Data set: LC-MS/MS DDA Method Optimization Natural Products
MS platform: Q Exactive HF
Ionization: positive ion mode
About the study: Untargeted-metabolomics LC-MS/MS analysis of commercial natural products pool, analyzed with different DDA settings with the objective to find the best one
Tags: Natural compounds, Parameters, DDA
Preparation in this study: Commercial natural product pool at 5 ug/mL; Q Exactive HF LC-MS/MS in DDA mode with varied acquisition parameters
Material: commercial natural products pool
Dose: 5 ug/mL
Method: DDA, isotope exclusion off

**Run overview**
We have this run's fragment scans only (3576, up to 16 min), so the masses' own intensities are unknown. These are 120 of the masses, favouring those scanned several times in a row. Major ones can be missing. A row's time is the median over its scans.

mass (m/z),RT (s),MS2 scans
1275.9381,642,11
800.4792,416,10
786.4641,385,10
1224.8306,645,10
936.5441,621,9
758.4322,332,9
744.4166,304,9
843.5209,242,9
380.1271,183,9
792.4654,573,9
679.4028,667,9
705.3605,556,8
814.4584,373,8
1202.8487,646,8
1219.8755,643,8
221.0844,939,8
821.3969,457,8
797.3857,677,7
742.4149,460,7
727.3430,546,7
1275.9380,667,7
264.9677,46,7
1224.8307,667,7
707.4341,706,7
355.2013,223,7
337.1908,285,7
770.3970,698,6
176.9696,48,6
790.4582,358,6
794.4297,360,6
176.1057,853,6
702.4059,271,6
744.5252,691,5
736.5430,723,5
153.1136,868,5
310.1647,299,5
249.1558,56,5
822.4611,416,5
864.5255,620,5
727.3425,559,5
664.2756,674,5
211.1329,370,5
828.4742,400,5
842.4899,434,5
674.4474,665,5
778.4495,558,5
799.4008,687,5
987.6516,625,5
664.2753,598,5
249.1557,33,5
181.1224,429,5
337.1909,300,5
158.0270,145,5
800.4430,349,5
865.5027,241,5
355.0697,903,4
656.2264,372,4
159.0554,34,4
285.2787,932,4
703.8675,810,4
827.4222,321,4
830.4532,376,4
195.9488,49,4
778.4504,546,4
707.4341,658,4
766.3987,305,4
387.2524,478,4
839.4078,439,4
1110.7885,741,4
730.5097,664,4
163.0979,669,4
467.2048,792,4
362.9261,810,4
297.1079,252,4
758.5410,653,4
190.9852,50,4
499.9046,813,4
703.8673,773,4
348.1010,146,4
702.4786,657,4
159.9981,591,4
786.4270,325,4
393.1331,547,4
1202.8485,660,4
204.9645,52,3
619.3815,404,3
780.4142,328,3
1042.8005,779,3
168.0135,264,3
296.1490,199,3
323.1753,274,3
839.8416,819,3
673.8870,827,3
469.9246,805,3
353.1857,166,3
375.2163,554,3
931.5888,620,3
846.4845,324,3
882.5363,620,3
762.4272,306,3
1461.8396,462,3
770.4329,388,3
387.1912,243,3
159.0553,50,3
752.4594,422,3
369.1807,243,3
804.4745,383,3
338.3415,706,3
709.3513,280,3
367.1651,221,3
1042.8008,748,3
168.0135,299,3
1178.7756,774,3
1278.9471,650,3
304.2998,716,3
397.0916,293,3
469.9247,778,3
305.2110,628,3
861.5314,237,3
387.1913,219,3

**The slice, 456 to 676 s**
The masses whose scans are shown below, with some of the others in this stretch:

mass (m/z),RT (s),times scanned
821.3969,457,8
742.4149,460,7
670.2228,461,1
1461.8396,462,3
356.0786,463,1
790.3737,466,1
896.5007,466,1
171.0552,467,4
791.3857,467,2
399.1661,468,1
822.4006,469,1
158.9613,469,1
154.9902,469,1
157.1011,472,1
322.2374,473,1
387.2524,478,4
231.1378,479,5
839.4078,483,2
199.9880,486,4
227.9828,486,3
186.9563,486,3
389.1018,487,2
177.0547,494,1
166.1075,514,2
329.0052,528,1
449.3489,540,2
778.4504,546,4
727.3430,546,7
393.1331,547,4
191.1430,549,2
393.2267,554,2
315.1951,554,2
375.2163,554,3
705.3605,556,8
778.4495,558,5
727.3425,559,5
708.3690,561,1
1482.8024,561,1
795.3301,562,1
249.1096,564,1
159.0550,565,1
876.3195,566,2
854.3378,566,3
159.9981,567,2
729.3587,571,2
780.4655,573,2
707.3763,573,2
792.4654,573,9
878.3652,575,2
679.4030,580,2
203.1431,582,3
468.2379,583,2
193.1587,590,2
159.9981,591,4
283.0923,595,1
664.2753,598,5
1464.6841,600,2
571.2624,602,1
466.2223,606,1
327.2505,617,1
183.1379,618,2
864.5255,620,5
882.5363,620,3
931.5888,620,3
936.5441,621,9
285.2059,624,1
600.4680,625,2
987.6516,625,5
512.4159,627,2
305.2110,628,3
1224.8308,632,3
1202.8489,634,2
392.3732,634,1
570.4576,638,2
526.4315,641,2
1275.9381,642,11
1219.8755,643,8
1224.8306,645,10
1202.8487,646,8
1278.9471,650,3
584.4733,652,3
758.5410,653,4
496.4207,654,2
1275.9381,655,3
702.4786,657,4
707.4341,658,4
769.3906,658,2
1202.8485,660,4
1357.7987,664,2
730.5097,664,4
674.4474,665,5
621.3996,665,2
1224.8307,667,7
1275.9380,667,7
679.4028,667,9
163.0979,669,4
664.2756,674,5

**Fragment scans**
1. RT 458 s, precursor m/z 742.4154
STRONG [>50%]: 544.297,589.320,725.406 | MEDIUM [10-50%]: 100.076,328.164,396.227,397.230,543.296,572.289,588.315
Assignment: Tentatively Carfilzomib, CC(C)CC(NC(=O)C(CCc1ccccc1)NC(=O)CN1CCOCC1)C(=O)NC(Cc1ccccc1)C(=O)NC(CC(C)C)C(=O)C1(C)CO1 or a related isomer (C40H57N5O7, [M+Na]+).
Annotated peaks: 588.315 = C31H43N5NaO5+ | 396.227 = C21H31N3NaO3+ | 328.164 = C16H23N3NaO3+ | 100.076 = C5H10NO+

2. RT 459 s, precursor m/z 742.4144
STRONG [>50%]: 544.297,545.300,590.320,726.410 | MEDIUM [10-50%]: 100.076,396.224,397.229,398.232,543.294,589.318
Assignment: Tentatively Carfilzomib, CC(C)CC(NC(=O)C(CCc1ccccc1)NC(=O)CN1CCOCC1)C(=O)NC(Cc1ccccc1)C(=O)NC(CC(C)C)C(=O)C1(C)CO1 or a related isomer (C40H57N5O7, [M+Na]+). Class: Polypeptides. A better scan would help confirm this.
Annotated peaks: 590.320 = C32H45N3NaO6+ | 589.318 = C37H41N4O3+ | 543.294 = C30H40N4NaO4+ | 396.224 = C18H30N5O5+ | 100.076 = C5H10NO+

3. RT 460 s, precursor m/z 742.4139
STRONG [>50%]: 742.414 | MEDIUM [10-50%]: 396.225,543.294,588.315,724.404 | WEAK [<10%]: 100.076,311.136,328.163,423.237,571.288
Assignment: Likely Carfilzomib, CC(C)CC(NC(=O)C(CCc1ccccc1)NC(=O)CN1CCOCC1)C(=O)NC(Cc1ccccc1)C(=O)NC(CC(C)C)C(=O)C1(C)CO1 or a close isomer (C40H57N5O7, [M+Na]+). Class: Polypeptides.
Annotated peaks: 742.414 = C40H57N5NaO7+ precursor | 724.404 = C40H55N5NaO6+ (loss of H2O) | 588.315 = C31H43N5NaO5+ | 571.288 = C31H40N4NaO5+ | 543.294 = C30H40N4NaO4+ | 311.136 = C16H20N2NaO3+ | 100.076 = C5H10NO+

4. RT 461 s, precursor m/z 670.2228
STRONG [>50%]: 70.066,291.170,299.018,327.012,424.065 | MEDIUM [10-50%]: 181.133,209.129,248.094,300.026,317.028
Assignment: Tentatively CC(C)CC1C(=O)N2CCCC2C2(O)OC(NC(=O)C3(O)C=C4c5cccc6[nH]c(Br)c(c56)CC4N(C)C3)(C(C)C)C(=O)N12 or a related isomer (C32H40BrN5O6, [M+H]+). Class: Ergoline and derivatives.
Structure candidates for C32H40BrN5O6 [M+H]+, most likely first: 0.26 CC(C)CC1C(=O)N2CCCC2C2(O)OC(NC(=O)C3(O)C=C4c5cccc6[nH]c(Br)c(c56)CC4N(C)C3)(C(C)C)C(=O)N12 | 0.06 CCC(C)C1C(=O)N2CCCC2C2(O)OC(NC(=O)C3(O)C=C4c5cccc6[nH]c(Br)c(c56)CC4N(C)C3)(C(C)C)C(=O)N12 (in silico) | 0.68 something else
Annotated peaks: 424.065 = C21H19BrN3O2+ | 327.012 = C16H12BrN2O+ | 317.028 = C15H14BrN2O+ | 291.170 = C16H23N2O3+ | 248.094 = C16H12N2O+• | 209.129 = C11H17N2O2+ | 181.133 = C10H17N2O+ | 70.066 = C4H8N+

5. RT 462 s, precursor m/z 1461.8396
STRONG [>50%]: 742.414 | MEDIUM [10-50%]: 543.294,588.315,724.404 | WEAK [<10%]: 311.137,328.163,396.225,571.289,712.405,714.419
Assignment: Appears at about the same time as scan 3, and together they fit one molecule, C40H57N5O7, as [M+Na]+ there and [2M+Na]+ here. So this ion is probably C80H114N10NaO14+.

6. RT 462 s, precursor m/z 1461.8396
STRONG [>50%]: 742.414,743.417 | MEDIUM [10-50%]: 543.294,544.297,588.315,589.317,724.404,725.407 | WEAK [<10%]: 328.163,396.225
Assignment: Comes out with scan 3, and the two masses fit one molecule, C40H57N5O7, as [M+Na]+ there and [2M+Na]+ here. The ion is then C80H114N10NaO14+.

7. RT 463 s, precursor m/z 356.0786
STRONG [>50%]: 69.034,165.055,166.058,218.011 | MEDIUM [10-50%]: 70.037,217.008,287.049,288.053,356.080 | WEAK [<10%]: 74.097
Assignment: Likely metal adduct ion.

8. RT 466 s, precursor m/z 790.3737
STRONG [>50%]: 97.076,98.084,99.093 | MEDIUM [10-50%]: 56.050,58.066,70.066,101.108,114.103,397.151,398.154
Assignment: Tentative composition C42H53N4O11+. What was isolated is the M+1 isotope of that ion.

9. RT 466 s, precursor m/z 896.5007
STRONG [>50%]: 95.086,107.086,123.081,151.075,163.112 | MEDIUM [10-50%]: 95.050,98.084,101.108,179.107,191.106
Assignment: By mass alone: 163.112 C11H15O+, 123.081 C8H11O+, 107.086 C8H11+, 101.108 C5H13N2+, 95.086 C7H11+, 95.050 C6H7O+.

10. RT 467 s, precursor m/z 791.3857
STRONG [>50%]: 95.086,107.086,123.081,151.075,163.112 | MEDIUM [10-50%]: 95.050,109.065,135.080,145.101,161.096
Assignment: Tentatively COC1C=COC2(C)Oc3c(C)c(O)c4c(O)c(c5c(c4c3C2=O)=NC2(CCNCC2)N=5)NC(=O)C(C)=CC=CC(C)C(O)C(C)C(O)C(C)C(OC(C)=O)C1C or a related isomer (C42H54N4O11, [M+H]+).
Annotated peaks: 163.112 = C11H15O+ | 161.096 = C11H13O+ | 151.075 = C9H11O2+ | 145.101 = C11H13+ | 135.080 = C9H11O+ | 123.081 = C8H11O+ | 109.065 = C7H9O+ | 107.086 = C8H11+ | 95.086 = C7H11+ | 95.050 = C6H7O+

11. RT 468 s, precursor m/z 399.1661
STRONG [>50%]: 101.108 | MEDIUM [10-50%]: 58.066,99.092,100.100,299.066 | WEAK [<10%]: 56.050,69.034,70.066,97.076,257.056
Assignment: By mass alone: 101.108 C5H13N2+, 99.092 C5H11N2+, 97.076 C5H9N2+.

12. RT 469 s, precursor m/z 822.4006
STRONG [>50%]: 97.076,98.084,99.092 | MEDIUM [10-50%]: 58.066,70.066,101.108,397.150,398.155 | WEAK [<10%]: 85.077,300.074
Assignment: Tentative composition C43H57N4O12+. What was isolated is the M+1 isotope of that ion.

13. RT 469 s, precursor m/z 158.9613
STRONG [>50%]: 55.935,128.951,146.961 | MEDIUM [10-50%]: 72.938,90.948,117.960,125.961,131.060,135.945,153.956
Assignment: Likely salt cluster ion.

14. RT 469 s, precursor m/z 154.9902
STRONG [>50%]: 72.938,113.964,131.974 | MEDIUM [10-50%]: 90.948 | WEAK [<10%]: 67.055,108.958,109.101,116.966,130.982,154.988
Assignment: Likely inorganic or metal-containing ion.

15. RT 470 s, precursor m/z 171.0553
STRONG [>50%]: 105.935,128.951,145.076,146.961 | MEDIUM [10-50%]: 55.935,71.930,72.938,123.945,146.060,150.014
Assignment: Tentative composition C10H7N2O+. May be an in-source fragment. Some main peaks are unassigned, so the spectrum may be mixed.

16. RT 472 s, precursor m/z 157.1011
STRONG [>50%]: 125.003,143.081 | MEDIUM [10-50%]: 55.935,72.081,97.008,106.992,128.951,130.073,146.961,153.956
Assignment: Ion formula C12H13+; adduct and structure open. A better scan would help confirm this. Some main peaks are unassigned, so the spectrum may be mixed.

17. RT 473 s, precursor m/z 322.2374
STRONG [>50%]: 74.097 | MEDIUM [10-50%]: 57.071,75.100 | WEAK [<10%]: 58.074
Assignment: Tentative composition C19H32NO3+.
Annotated peaks: 74.097 = C4H12N+ | 57.071 = C4H9+

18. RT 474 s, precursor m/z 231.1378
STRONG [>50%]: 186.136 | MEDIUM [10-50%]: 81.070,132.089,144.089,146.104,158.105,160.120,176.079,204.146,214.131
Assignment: Ion C15H19O2+, likely [M+H]+ of C15H18O2; structure open. Some main peaks are unassigned, so the spectrum may be mixed.

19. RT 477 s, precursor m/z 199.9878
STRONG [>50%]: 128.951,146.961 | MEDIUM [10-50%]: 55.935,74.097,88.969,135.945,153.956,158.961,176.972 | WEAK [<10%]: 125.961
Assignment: Likely inorganic or metal-containing ion.

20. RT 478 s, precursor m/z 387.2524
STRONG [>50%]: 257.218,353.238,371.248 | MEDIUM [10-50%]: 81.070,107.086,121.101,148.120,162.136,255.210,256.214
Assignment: Tentative composition C24H35O4+. Some main peaks are unassigned, so the spectrum may be mixed.

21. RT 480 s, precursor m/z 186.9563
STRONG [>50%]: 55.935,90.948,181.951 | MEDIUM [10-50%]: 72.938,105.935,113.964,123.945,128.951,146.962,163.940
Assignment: Likely inorganic or metal-containing ion.

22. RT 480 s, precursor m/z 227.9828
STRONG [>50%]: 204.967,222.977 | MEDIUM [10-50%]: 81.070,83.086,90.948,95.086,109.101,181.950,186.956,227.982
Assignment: Reads as iron adduct ion (FeC6H8N2O4+).

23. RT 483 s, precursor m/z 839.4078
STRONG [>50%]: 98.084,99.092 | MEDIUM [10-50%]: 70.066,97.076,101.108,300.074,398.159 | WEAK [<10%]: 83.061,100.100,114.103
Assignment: Tentatively COC1C=COC2(C)Oc3c(C)c(O)c4c(O)c(c(C=NN5CCN(C)CC5)c(O)c4c3C2=O)NC(=O)C(CO)=CC=CC(C)C(O)C(C)C(O)C(C)C(OC(C)=O)C1C or a related isomer (C43H58N4O13, [M+H]+). Class: Naphthofurans.
Annotated peaks: 398.159 = C22H24NO6+ | 300.074 = C15H12N2O5+• | 114.103 = C5H12N3+ | 101.108 = C5H13N2+ | 99.092 = C5H11N2+ | 97.076 = C5H9N2+ | 83.061 = C4H7N2+ | 70.066 = C4H8N+

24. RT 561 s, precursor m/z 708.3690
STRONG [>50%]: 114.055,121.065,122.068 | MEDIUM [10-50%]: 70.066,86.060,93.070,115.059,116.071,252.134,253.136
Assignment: By mass alone: 121.065 C8H9O+, 116.071 C5H10NO2+, 114.055 C5H8NO2+, 93.070 C7H9+, 86.060 C4H8NO+.

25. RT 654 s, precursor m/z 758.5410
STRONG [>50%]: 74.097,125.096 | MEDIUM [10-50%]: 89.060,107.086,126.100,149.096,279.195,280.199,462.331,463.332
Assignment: Tentative composition C41H76NO11+.
Annotated peaks: 279.195 = C17H27O3+ | 149.096 = C10H13O+ | 125.096 = C8H13O+ | 107.086 = C8H11+

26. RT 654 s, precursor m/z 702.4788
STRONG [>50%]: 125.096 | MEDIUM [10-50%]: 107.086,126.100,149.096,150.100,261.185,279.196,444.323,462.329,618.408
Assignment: Tentatively CCC1(C2OC(C3OC(O)(CO)C(C)CC3C)CC2C)CCC(C2(C)CCC3(CC(O)C(C)C(C(C)C(OC)C(C)C(=O)OC)O3)O2)O1 or a related isomer (C37H64O11, [M+NH4]+). Class: Fatty Acyls.
Structure candidates for C37H64O11 [M+NH4]+, most likely first: 0.17 CCC1(C2OC(C3OC(O)(CO)C(C)CC3C)CC2C)CCC(C2(C)CCC3(CC(O)C(C)C(C(C)C(OC)C(C)C(=O)OC)O3)O2)O1 | 0.07 CCC1(C2CCC(CC)(C3OC(C4OC(O)(CO)C(C)CC4C)CC3C)O2)CCC2(CC(O)C(C)C(C(C)C(OC)C(C)C(=O)O)O2)O1 | 0.06 CCC1(C2OC(C3OC(CO)(OC)C(C)CC3C)CC2C)CCC(C2(C)CCC3(CC(O)C(C)C(C(C)C(OC)C(C)C(=O)O)O3)O2)O1 | 0.05 Kijimicin, CCC(O)C1(C)CC(C)C(O)(C2CC(C)C(C3(C)CCC(C4CCC5(O4)OC(C(C)C(OC)C(C)C(=O)O)C(C)C(OC)C5C)O3)O2)O1 | 0.04 CCC1(C2OC(C3OC(O)(CO)C(C)CC3C)CC2C)CCC(C2(C)CCC3(CC(O)C(C)C(C(C)C(CCCC(=O)O)OC)O3)O2)O1 | 0.61 something else
Annotated peaks: 279.196 = C17H27O3+ | 261.185 = C17H25O2+ | 149.096 = C10H13O+ | 125.096 = C8H13O+ | 107.086 = C8H11+

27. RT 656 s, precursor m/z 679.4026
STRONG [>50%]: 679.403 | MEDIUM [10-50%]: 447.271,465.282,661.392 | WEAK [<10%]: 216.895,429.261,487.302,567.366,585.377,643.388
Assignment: Tentatively Monensin B, COC(C(C)C(=O)O)C(C)C1OC2(CCC(C)(C3CCC(C)(C4OC(C5OC(O)(CO)C(C)CC5C)CC4C)O3)O2)CC(O)C1C or a related isomer (C35H60O11, [M+Na]+). Class: Fatty Acyls.
Structure candidates for C35H60O11 [M+Na]+, most likely first: 0.43 Monensin B, COC(C(C)C(=O)O)C(C)C1OC2(CCC(C)(C3CCC(C)(C4OC(C5OC(O)(CO)C(C)CC5C)CC4C)O3)O2)CC(O)C1C | 0.57 something else
Annotated peaks: 679.403 = C35H60NaO11+ precursor | 661.392 = C35H58NaO10+ (loss of H2O) | 585.377 = C33H54NaO7+ (loss of C2H6O4) | 487.302 = C27H44NaO6+ | 465.282 = C24H42NaO7+ | 447.271 = C24H40NaO6+ | 429.261 = C24H38NaO5+

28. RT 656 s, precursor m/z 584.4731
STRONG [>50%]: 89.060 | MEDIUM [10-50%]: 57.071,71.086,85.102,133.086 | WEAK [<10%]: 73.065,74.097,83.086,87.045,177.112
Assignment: Tentatively CCCCCCCCCCCCCCOCCOCCOCCOCCOCCOCCOCCOCCO or a related isomer (C30H62O9, [M+NH4]+). Class: Organooxygen compounds.
Annotated peaks: 177.112 = C8H17O4+ | 133.086 = C6H13O3+ | 89.060 = C4H9O2+ | 85.102 = C6H13+ | 73.065 = C4H9O+ | 71.086 = C5H11+ | 57.071 = C4H9+

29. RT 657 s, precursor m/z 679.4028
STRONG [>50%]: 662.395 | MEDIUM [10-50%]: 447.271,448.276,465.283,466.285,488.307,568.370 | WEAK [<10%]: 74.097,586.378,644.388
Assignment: Ion formula C35H60NaO11+; adduct and structure open. A better scan would help confirm this.

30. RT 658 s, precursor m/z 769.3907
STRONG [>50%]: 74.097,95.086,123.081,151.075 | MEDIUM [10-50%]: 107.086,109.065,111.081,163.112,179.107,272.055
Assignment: Ion C41H57N2O12+, likely [M+H]+ of C41H56N2O12; structure open.
Structure candidates for C41H56N2O12 [M+H]+, most likely first: 0.29 CCN(CC)C(=O)COc1cc2c(O)c3c(O)c(C)c4c(c13)C(=O)C(C)(OC=CC(OC)C(C)C(O)C(C)C(O)C(C)C(O)C(C)C=CC=C(C)C(=O)N2)O4 | 0.07 CCCNCc1c2c(O)c3c(O)c(C)c4c(c3c1O)C(=O)C(C)(OC=CC(OC)C(C)C(OC(C)=O)C(C)C(O)C(C)C(O)C(C)C=CC=C(C)C(=O)N2)O4 | 0.64 something else
Annotated peaks: 272.055 = C14H10NO5+ | 179.107 = C11H15O2+ | 163.112 = C11H15O+ | 151.075 = C9H11O2+ | 123.081 = C8H11O+ | 111.081 = C7H11O+ | 109.065 = C7H9O+ | 107.086 = C8H11+ | 95.086 = C7H11+ | 74.097 = C4H12N+

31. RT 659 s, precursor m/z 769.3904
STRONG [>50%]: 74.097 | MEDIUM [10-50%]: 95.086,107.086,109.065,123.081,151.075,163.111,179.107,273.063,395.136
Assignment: Ion C41H57N2O12+, likely [M+H]+ of C41H56N2O12; structure open.
Structure candidates for C41H56N2O12 [M+H]+, most likely first: 0.29 CCN(CC)C(=O)COc1cc2c(O)c3c(O)c(C)c4c(c13)C(=O)C(C)(OC=CC(OC)C(C)C(O)C(C)C(O)C(C)C(O)C(C)C=CC=C(C)C(=O)N2)O4 | 0.07 CCCNCc1c2c(O)c3c(O)c(C)c4c(c3c1O)C(=O)C(C)(OC=CC(OC)C(C)C(OC(C)=O)C(C)C(O)C(C)C(O)C(C)C=CC=C(C)C(=O)N2)O4 | 0.64 something else
Annotated peaks: 395.136 = C22H21NO6+• | 273.063 = C14H11NO5+• | 179.107 = C11H15O2+ | 163.111 = C11H15O+ | 151.075 = C9H11O2+ | 123.081 = C8H11O+ | 109.065 = C7H9O+ | 107.086 = C8H11+ | 95.086 = C7H11+ | 74.097 = C4H12N+

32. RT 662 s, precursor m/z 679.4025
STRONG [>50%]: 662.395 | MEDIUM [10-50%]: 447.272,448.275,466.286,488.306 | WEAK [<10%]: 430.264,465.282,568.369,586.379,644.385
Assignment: Ion formula C35H60NaO11+; adduct and structure open. A better scan would help confirm this.

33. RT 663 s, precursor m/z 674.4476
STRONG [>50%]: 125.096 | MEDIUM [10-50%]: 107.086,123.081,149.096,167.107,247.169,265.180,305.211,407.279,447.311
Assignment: Appears at about the same time as scan 27, and together they fit one molecule, C35H60O11, as [M+Na]+ there and [M+NH4]+ here. Tentatively Monensin B, COC(C(C)C(=O)O)C(C)C1OC2(CCC(C)(C3CCC(C)(C4OC(C5OC(O)(CO)C(C)CC5C)CC4C)O3)O2)CC(O)C1C or a related isomer (C35H60O11, [M+NH4]+). Class: Fatty Acyls.
Structure candidates for C35H60O11 [M+NH4]+, most likely first: 0.42 Monensin B, COC(C(C)C(=O)O)C(C)C1OC2(CCC(C)(C3CCC(C)(C4OC(C5OC(O)(CO)C(C)CC5C)CC4C)O3)O2)CC(O)C1C | 0.05 CCC1(C2OC(C3OC(O)(CO)C(C)CC3C)CC2C)CCC(C2(C)CCC3(CC(O)C(C)C(C(C)C(O)C(C)C(=O)O)O3)O2)O1 | 0.53 something else
Annotated peaks: 407.279 = C24H39O5+ | 305.211 = C19H29O3+ | 265.180 = C16H25O3+ | 247.169 = C16H23O2+ | 167.107 = C10H15O2+ | 149.096 = C10H13O+ | 125.096 = C8H13O+ | 123.081 = C8H11O+ | 107.086 = C8H11+

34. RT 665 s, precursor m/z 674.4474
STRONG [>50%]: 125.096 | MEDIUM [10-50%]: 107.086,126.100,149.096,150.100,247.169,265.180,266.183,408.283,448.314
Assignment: Elutes with scan 27, and together they fit one molecule, C35H60O11, as [M+Na]+ there and [M+NH4]+ here. Tentatively Monensin B, COC(C(C)C(=O)O)C(C)C1OC2(CCC(C)(C3CCC(C)(C4OC(C5OC(O)(CO)C(C)CC5C)CC4C)O3)O2)CC(O)C1C or a related isomer (C35H60O11, [M+NH4]+). Class: Fatty Acyls.
Structure candidates for C35H60O11 [M+NH4]+, most likely first: 0.32 Monensin B, COC(C(C)C(=O)O)C(C)C1OC2(CCC(C)(C3CCC(C)(C4OC(C5OC(O)(CO)C(C)CC5C)CC4C)O3)O2)CC(O)C1C | 0.04 CCC1(C2OC(C3OC(O)(CO)C(C)CC3C)CC2C)CCC(C2(C)CCC3(CC(O)C(C)C(C(C)C(O)C(C)C(=O)O)O3)O2)O1 | 0.64 something else
Annotated peaks: 265.180 = C16H25O3+ | 247.169 = C16H23O2+ | 149.096 = C10H13O+ | 125.096 = C8H13O+ | 107.086 = C8H11+

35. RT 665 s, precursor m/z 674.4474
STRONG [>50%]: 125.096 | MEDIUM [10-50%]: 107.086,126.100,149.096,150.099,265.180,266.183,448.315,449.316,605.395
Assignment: Elutes with scan 27, and together they fit one molecule, C35H60O11, as [M+Na]+ there and [M+NH4]+ here. Tentatively Monensin B, COC(C(C)C(=O)O)C(C)C1OC2(CCC(C)(C3CCC(C)(C4OC(C5OC(O)(CO)C(C)CC5C)CC4C)O3)O2)CC(O)C1C or a related isomer (C35H60O11, [M+NH4]+). Class: Fatty Acyls.
Structure candidates for C35H60O11 [M+NH4]+, most likely first: 0.32 Monensin B, COC(C(C)C(=O)O)C(C)C1OC2(CCC(C)(C3CCC(C)(C4OC(C5OC(O)(CO)C(C)CC5C)CC4C)O3)O2)CC(O)C1C | 0.04 CCC1(C2OC(C3OC(O)(CO)C(C)CC3C)CC2C)CCC(C2(C)CCC3(CC(O)C(C)C(C(C)C(O)C(C)C(=O)O)O3)O2)O1 | 0.64 something else
Annotated peaks: 265.180 = C16H25O3+ | 149.096 = C10H13O+ | 125.096 = C8H13O+ | 107.086 = C8H11+

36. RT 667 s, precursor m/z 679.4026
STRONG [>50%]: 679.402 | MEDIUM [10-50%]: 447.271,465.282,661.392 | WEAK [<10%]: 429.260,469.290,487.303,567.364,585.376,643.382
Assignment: Tentatively Monensin B, COC(C(C)C(=O)O)C(C)C1OC2(CCC(C)(C3CCC(C)(C4OC(C5OC(O)(CO)C(C)CC5C)CC4C)O3)O2)CC(O)C1C or a related isomer (C35H60O11, [M+Na]+).
Structure candidates for C35H60O11 [M+Na]+, most likely first: 0.43 Monensin B, COC(C(C)C(=O)O)C(C)C1OC2(CCC(C)(C3CCC(C)(C4OC(C5OC(O)(CO)C(C)CC5C)CC4C)O3)O2)CC(O)C1C | 0.57 something else
Annotated peaks: 679.402 = C35H60NaO11+ precursor | 661.392 = C35H58NaO10+ (loss of H2O) | 585.376 = C33H54NaO7+ (loss of C2H6O4) | 487.303 = C27H44NaO6+ | 465.282 = C24H42NaO7+ | 447.271 = C24H40NaO6+ | 429.260 = C24H38NaO5+

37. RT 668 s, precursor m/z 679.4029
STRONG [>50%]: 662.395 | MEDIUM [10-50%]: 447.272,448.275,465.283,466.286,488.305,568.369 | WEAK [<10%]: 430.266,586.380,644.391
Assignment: Ion formula C35H60NaO11+; adduct and structure open. A better scan would help confirm this.

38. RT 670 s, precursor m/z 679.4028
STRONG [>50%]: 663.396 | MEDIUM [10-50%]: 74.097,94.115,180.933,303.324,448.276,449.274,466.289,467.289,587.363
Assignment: Ion formula C35H60NaO11+; adduct and structure open. A better scan would help confirm this. Some main peaks are unassigned, so the spectrum may be mixed.

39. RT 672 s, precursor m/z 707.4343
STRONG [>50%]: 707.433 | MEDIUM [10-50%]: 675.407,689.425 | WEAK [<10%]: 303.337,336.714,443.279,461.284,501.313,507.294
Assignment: This mass peaks at the same time as that of scan 26, and together they fit one molecule, C37H64O11, as [M+NH4]+ there and [M+Na]+ here. That would make the ion C37H64NaO11+.
Structure candidates for C37H64O11 [M+Na]+, most likely first: 0.25 CCC1(C2OC(C3OC(O)(CO)C(C)CC3C)CC2C)CCC(C2(C)CCC3(CC(O)C(C)C(C(C)C(OC)C(C)C(=O)OC)O3)O2)O1 | 0.11 CCC(C(=O)O)C(OC)C(C)C1OC2(CCC(C)(C3CCC(CC)(C4OC(C5OC(O)(CO)C(C)CC5C)CC4C)O3)O2)CC(O)C1C | 0.05 CCC1(C2OC(C3OC(CO)(OC)C(C)CC3C)CC2C)CCC(C2(C)CCC3(CC(O)C(C)C(C(C)C(OC)C(C)C(=O)O)O3)O2)O1 | 0.05 Kijimicin, CCC(O)C1(C)CC(C)C(O)(C2CC(C)C(C3(C)CCC(C4CCC5(O4)OC(C(C)C(OC)C(C)C(=O)O)C(C)C(OC)C5C)O3)O2)O1 | 0.03 CCC1(C2OC(C3OC(O)(CO)C(C)CC3C)CC2C)CCC(C2(C)CCC3(CC(O)C(C)C(C(C)C(CCCC(=O)O)OC)O3)O2)O1 | 0.51 something else
Annotated peaks: 707.433 = C37H64NaO11+ precursor | 689.425 = C37H62NaO10+ (loss of H2O) | 675.407 = C36H60NaO10+ (loss of CH4O)

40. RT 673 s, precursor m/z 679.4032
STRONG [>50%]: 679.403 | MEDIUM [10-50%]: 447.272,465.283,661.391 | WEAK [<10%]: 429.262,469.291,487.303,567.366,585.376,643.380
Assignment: Tentatively Monensin B, COC(C(C)C(=O)O)C(C)C1OC2(CCC(C)(C3CCC(C)(C4OC(C5OC(O)(CO)C(C)CC5C)CC4C)O3)O2)CC(O)C1C or a related isomer (C35H60O11, [M+Na]+).
Structure candidates for C35H60O11 [M+Na]+, most likely first: 0.43 Monensin B, COC(C(C)C(=O)O)C(C)C1OC2(CCC(C)(C3CCC(C)(C4OC(C5OC(O)(CO)C(C)CC5C)CC4C)O3)O2)CC(O)C1C | 0.57 something else
Annotated peaks: 679.403 = C35H60NaO11+ precursor | 661.391 = C35H58NaO10+ (loss of H2O) | 585.376 = C33H54NaO7+ (loss of C2H6O4) | 487.303 = C27H44NaO6+ | 465.283 = C24H42NaO7+ | 447.272 = C24H40NaO6+ | 429.262 = C24H38NaO5+

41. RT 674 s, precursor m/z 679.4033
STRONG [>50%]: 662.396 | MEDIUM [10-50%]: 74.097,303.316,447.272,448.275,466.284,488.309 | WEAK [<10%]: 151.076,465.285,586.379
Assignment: Ion formula C35H60NaO11+; adduct and structure open. A better scan would help confirm this.

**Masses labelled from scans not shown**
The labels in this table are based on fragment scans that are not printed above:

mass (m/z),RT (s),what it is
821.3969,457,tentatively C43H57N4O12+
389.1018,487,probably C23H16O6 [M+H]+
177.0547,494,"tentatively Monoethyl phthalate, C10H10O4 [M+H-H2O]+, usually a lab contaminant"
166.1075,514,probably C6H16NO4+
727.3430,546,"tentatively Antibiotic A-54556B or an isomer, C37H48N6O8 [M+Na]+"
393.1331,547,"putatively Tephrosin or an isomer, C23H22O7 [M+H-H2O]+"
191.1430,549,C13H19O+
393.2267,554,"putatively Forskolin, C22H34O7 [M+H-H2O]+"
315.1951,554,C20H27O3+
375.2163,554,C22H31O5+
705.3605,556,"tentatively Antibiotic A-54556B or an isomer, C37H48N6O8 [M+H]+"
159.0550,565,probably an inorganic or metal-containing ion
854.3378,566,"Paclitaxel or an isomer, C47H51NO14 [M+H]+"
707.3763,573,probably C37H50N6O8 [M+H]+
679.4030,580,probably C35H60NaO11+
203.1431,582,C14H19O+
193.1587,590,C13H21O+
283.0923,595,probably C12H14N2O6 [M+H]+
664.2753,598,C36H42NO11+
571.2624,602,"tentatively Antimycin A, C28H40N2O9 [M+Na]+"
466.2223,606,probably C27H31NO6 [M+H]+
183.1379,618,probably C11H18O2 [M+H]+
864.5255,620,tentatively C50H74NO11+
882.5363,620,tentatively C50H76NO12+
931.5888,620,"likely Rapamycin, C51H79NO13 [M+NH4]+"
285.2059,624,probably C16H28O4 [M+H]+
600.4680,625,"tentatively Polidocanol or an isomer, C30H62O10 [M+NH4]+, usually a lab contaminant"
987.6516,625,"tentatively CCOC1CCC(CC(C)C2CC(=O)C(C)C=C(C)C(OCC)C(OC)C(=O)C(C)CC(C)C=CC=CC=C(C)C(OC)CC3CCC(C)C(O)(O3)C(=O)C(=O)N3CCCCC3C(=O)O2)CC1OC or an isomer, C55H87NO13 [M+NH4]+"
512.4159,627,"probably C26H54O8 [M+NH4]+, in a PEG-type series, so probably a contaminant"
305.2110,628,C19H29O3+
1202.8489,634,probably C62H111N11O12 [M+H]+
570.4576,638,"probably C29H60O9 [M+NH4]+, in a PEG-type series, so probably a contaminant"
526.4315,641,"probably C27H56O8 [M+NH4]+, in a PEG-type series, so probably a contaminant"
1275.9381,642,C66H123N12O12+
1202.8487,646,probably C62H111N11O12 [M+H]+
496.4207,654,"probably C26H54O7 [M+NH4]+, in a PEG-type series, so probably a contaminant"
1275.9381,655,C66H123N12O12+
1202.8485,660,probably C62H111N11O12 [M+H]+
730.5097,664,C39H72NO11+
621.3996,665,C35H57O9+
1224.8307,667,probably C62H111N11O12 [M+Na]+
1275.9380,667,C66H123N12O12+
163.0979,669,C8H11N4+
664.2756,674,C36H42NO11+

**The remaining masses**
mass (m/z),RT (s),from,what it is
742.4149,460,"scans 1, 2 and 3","likely Carfilzomib or an isomer, C40H57N5O7 [M+Na]+"
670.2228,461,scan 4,"tentatively CC(C)CC1C(=O)N2CCCC2C2(O)OC(NC(=O)C3(O)C=C4c5cccc6[nH]c(Br)c(c56)CC4N(C)C3)(C(C)C)C(=O)N12 or an isomer, C32H40BrN5O6 [M+H]+"
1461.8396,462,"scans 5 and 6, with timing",probably [2M+Na]+ of the molecule that gives 742.4149 (likely Carfilzomib or an isomer)
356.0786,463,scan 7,probably a metal adduct ion
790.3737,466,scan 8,perhaps an isotope peak of C42H53N4O11+
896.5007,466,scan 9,unassigned
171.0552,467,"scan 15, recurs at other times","tentatively C10H7N2O+ (the spectrum may be mixed) (perhaps background, or a peak's tail)"
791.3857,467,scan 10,"tentatively COC1C=COC2(C)Oc3c(C)c(O)c4c(O)c(c5c(c4c3C2=O)=NC2(CCNCC2)N=5)NC(=O)C(C)=CC=CC(C)C(O)C(C)C(O)C(C)C(OC(C)=O)C1C or an isomer, C42H54N4O11 [M+H]+"
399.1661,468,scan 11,unassigned
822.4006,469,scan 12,perhaps an isotope peak of C43H57N4O12+
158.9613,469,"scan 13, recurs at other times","probably a salt cluster ion (perhaps background, or a peak's tail)"
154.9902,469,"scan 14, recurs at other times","probably an inorganic or metal-containing ion (perhaps background, or a peak's tail)"
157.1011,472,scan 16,probably C12H13+ (the spectrum may be mixed)
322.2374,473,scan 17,tentatively C19H32NO3+
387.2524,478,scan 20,tentatively C24H35O4+ (the spectrum may be mixed)
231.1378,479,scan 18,probably C15H18O2 [M+H]+ (the spectrum may be mixed)
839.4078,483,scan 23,"tentatively COC1C=COC2(C)Oc3c(C)c(O)c4c(O)c(c(C=NN5CCN(C)CC5)c(O)c4c3C2=O)NC(=O)C(CO)=CC=CC(C)C(O)C(C)C(O)C(C)C(OC(C)=O)C1C or an isomer, C43H58N4O13 [M+H]+"
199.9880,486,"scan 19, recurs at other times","probably an inorganic or metal-containing ion (perhaps background, or a peak's tail)"
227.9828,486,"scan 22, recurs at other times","probably an iron adduct ion (perhaps background, or a peak's tail)"
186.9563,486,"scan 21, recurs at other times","probably an inorganic or metal-containing ion (perhaps background, or a peak's tail)"
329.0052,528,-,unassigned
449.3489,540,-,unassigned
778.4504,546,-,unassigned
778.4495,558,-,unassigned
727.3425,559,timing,probably [M+Na]+ of the molecule that gives 705.3605 (tentatively Antibiotic A-54556B or an isomer)
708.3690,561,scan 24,unassigned
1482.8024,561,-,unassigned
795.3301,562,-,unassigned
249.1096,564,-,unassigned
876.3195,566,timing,probably [M+Na]+ of the molecule that gives 854.3378 (Paclitaxel or an isomer)
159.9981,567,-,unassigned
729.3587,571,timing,probably [M+Na]+ of the molecule that gives 707.3763 (C37H50N6O8)
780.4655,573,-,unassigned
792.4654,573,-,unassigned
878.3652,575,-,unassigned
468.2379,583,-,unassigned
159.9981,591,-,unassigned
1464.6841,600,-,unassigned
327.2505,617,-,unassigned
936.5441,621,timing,probably [M+Na]+ of the molecule that gives 931.5888 (likely Rapamycin)
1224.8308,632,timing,probably [M+Na]+ of the molecule that gives 1202.8489 (C62H111N11O12)
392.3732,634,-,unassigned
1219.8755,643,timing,probably [M+NH4]+ of the molecule that gives 1202.8487 (C62H111N11O12)
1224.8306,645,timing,probably [M+Na]+ of the molecule that gives 1202.8487 (C62H111N11O12)
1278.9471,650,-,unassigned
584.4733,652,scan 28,"tentatively CCCCCCCCCCCCCCOCCOCCOCCOCCOCCOCCOCCOCCO or an isomer, C30H62O9 [M+NH4]+, usually a lab contaminant"
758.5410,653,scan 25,tentatively C41H76NO11+
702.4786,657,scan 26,"tentatively CCC1(C2OC(C3OC(O)(CO)C(C)CC3C)CC2C)CCC(C2(C)CCC3(CC(O)C(C)C(C(C)C(OC)C(C)C(=O)OC)O3)O2)O1 or an isomer, C37H64O11 [M+NH4]+"
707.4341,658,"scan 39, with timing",probably [M+Na]+ of the molecule that gives 702.4786 (C37H64O11)
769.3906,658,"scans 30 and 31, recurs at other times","probably C41H56N2O12 [M+H]+ (perhaps background, or a peak's tail)"
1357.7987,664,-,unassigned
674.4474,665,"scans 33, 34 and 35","tentatively Monensin B or an isomer, C35H60O11 [M+NH4]+"
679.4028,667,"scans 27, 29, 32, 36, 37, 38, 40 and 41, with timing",probably [M+Na]+ of the molecule that gives 674.4474 (tentatively Monensin B or an isomer)

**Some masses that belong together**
- At 460 s, 2 masses probably come from one molecule, likely Carfilzomib or an isomer (C40H57N5O7): 742.4149 [M+Na]+ and 1461.8396 [2M+Na]+.
- At 556 s, 2 masses probably come from one molecule, tentatively Antibiotic A-54556B or an isomer (C37H48N6O8): 705.3605 [M+H]+ and 727.3425 [M+Na]+.
- At 566 s, 2 masses probably come from one molecule, Paclitaxel or an isomer (C47H51NO14): 854.3378 [M+H]+ and 876.3195 [M+Na]+.
- At 573 s, 2 masses probably come from one molecule, C37H50N6O8: 707.3763 [M+H]+ and 729.3587 [M+Na]+.
- At 620 s, 2 masses probably come from one molecule, likely Rapamycin (C51H79NO13): 931.5888 [M+NH4]+ and 936.5441 [M+Na]+.
- At 634 s, 2 masses probably come from one molecule, C62H111N11O12: 1202.8489 [M+H]+ and 1224.8308 [M+Na]+.
- At 646 s, 3 masses probably come from one molecule, C62H111N11O12: 1202.8487 [M+H]+, 1224.8306 [M+Na]+ and 1219.8755 [M+NH4]+.
- At 657 s, 2 masses probably come from one molecule, tentatively CCC1(C2OC(C3OC(O)(CO)C(C)CC3C)CC2C)CCC(C2(C)CCC3(CC(O)C(C)C(C(C)C(OC)C(C)C(=O)OC)O3)O2)O1 or an isomer (C37H64O11): 702.4786 [M+NH4]+ and 707.4341 [M+Na]+.
- At 665 s, 2 masses probably come from one molecule, tentatively Monensin B or an isomer (C35H60O11): 674.4474 [M+NH4]+ and 679.4028 [M+Na]+.